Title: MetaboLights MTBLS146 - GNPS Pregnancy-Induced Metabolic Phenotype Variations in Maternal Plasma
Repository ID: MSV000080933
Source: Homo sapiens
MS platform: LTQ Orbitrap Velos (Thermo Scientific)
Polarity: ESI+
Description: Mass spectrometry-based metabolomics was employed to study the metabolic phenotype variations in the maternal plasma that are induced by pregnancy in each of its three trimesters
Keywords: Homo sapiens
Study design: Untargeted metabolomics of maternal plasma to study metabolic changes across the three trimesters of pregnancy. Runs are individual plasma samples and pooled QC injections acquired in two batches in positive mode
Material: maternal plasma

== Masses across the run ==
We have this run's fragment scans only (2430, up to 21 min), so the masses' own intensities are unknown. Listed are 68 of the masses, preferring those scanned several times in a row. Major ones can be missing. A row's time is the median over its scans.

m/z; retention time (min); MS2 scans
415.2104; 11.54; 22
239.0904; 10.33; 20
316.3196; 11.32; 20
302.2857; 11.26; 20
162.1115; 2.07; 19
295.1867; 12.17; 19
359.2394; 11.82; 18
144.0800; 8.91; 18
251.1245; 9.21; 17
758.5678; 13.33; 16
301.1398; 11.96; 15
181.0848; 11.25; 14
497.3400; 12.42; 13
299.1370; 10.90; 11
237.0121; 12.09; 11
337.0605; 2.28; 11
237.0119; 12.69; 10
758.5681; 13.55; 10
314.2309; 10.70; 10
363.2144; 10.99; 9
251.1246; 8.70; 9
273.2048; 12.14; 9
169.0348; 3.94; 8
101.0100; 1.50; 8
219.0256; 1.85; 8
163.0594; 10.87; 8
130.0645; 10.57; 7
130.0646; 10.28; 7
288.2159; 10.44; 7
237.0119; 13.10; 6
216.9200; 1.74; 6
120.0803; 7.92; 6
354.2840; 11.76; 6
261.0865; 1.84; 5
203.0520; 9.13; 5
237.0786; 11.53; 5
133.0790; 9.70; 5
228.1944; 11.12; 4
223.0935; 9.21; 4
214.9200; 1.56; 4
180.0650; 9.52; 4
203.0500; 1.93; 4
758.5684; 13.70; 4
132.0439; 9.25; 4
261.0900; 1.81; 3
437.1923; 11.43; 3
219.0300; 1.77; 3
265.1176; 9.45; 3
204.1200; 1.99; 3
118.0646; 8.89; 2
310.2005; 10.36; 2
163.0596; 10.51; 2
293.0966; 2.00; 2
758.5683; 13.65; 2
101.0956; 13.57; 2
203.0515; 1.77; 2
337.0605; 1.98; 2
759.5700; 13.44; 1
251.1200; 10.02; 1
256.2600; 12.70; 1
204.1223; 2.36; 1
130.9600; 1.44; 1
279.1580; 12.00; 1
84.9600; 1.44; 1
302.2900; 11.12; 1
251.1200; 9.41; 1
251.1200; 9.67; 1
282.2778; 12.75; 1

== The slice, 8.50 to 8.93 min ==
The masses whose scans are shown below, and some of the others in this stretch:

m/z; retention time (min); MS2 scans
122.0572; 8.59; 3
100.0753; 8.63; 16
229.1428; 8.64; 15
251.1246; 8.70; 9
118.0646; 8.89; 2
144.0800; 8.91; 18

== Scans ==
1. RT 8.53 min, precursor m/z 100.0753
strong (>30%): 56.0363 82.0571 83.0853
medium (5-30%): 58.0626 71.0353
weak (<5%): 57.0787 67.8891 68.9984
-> Best ion formula, uncertain: C5H10NO+. A better scan would help confirm this. Much of the strong signal is not assigned to this ion.

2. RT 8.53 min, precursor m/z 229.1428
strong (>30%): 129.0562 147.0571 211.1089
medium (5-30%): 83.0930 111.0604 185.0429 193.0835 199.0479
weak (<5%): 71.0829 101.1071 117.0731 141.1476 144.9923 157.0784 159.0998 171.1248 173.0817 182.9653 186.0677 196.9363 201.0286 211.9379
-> Ion formula C12H21O4+; adduct and structure open. A better scan would help confirm this. Much of the strong signal is not assigned to this ion.

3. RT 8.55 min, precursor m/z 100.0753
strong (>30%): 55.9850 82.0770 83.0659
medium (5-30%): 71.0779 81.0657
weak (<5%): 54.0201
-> Best ion formula, uncertain: C5H10NO+. A better scan would help confirm this. Much of the strong signal is not assigned to this ion.

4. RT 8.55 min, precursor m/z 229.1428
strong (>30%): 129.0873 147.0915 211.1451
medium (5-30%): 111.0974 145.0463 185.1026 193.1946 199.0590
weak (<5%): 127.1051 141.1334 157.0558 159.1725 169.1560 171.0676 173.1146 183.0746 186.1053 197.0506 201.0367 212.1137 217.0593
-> Best ion formula, uncertain: C12H21O4+. A better scan would help confirm this. Much of the strong signal is not assigned to this ion.

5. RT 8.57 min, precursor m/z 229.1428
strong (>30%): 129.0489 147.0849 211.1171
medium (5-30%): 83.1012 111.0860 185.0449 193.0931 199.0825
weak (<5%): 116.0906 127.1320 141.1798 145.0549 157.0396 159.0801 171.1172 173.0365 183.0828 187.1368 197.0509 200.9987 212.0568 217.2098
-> Best ion formula, uncertain: C12H21O4+. A better scan would help confirm this. Much of the strong signal is not assigned to this ion.

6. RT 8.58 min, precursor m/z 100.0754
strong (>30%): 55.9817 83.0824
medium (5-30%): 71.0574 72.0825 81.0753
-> Best ion formula, uncertain: C5H10NO+. Much of the strong signal is not assigned to this ion.

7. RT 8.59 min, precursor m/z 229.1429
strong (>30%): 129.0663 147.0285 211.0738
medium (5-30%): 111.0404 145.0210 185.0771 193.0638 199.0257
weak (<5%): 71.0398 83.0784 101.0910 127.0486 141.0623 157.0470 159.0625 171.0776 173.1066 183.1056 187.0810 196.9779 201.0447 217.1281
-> Best ion formula, uncertain: C12H21O4+. A better scan would help confirm this. Much of the strong signal is not assigned to this ion.

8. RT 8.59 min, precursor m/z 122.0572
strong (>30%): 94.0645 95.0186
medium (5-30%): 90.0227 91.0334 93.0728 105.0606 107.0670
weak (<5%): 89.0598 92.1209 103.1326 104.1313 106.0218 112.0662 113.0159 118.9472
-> Best ion formula, uncertain: C5H9NNaO+. Another ion of the same compound would help confirm this. Much of the strong signal is not assigned to this ion.

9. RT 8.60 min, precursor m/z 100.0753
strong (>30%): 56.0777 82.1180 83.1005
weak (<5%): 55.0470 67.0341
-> Best ion formula, uncertain: C5H10NO+. Much of the strong signal is not assigned to this ion.

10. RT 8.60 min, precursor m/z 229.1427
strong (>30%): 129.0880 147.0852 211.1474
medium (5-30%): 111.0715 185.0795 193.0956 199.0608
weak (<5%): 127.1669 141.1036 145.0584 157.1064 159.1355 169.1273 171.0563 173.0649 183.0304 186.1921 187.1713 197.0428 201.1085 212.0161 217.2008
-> Best ion formula, uncertain: C12H21O4+. A better scan would help confirm this. Much of the strong signal is not assigned to this ion.

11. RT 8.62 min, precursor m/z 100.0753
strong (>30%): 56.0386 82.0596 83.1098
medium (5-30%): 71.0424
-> Best ion formula, uncertain: C5H10NO+. Much of the strong signal is not assigned to this ion.

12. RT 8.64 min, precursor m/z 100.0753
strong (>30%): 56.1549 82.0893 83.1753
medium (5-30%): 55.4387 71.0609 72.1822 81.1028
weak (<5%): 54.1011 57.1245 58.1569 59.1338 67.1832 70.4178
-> Best ion formula, uncertain: C5H10NO+. Much of the strong signal is not assigned to this ion.

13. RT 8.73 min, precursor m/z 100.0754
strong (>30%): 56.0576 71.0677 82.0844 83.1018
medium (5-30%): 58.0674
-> Best ion formula, uncertain: C5H10NO+. Much of the strong signal is not assigned to this ion.

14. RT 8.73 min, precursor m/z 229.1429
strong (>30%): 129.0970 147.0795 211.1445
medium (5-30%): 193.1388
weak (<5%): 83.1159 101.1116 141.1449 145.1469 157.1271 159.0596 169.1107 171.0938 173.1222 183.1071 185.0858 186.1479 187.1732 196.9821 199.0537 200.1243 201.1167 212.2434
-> Best ion formula, uncertain: C12H21O4+. A better scan would help confirm this. Much of the strong signal is not assigned to this ion.

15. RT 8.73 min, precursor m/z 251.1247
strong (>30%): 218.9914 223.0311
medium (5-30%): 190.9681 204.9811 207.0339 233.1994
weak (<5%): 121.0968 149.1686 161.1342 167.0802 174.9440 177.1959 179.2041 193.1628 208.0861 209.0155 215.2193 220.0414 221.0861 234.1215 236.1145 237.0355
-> Best ion formula, uncertain: C12H20NaO4+. Another ion of the same compound would help confirm this. Much of the strong signal is not assigned to this ion.

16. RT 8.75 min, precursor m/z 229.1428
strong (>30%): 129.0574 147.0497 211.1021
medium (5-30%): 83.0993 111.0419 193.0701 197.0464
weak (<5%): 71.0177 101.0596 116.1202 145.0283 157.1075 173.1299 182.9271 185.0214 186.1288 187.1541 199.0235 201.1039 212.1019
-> Best ion formula, uncertain: C12H21O4+. A better scan would help confirm this. Much of the strong signal is not assigned to this ion.

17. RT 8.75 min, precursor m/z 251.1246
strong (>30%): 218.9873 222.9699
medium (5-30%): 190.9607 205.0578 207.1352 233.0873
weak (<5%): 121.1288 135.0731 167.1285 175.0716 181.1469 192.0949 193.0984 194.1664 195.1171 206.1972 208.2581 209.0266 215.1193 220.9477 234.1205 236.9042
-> Best ion formula, uncertain: C12H20NaO4+. Another ion of the same compound would help confirm this. Much of the strong signal is not assigned to this ion.

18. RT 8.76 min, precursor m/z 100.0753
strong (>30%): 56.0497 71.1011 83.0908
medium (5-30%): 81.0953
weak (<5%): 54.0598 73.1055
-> Best ion formula, uncertain: C5H10NO+. Much of the strong signal is not assigned to this ion.

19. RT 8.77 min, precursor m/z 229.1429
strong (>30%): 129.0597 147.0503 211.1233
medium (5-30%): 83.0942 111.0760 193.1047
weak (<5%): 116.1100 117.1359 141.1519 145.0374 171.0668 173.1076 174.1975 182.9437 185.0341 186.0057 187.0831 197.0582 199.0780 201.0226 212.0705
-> Best ion formula, uncertain: C12H21O4+. A better scan would help confirm this. Much of the strong signal is not assigned to this ion.

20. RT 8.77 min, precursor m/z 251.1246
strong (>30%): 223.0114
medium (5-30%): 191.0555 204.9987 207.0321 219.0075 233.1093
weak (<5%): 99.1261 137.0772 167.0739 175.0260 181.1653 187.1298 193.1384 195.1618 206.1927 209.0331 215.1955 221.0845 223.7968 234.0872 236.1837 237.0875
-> Best ion formula, uncertain: C12H20NaO4+. Another ion of the same compound would help confirm this. Much of the strong signal is not assigned to this ion.

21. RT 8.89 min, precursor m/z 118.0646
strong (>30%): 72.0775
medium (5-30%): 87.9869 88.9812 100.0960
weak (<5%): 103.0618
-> Best ion formula, uncertain: C8H8N+. A better scan would help confirm this. Much of the strong signal is not assigned to this ion.

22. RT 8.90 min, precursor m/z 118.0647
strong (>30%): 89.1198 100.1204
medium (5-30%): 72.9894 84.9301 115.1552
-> Best ion formula, uncertain: C8H8N+. A better scan would help confirm this. Much of the strong signal is not assigned to this ion.

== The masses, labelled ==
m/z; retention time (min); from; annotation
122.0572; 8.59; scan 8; tentatively C5H9NNaO+ (the spectrum may be mixed)
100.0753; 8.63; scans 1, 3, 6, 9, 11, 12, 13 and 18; tentatively C5H10NO+ (the spectrum may be mixed)
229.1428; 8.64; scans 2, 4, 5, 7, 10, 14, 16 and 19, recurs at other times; probably C12H21O4+ (the spectrum may be mixed) (perhaps background, or a peak's tail)
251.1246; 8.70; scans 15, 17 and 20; tentatively C12H20NaO4+ (the spectrum may be mixed)
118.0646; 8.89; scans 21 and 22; tentatively C8H8N+ (the spectrum may be mixed)
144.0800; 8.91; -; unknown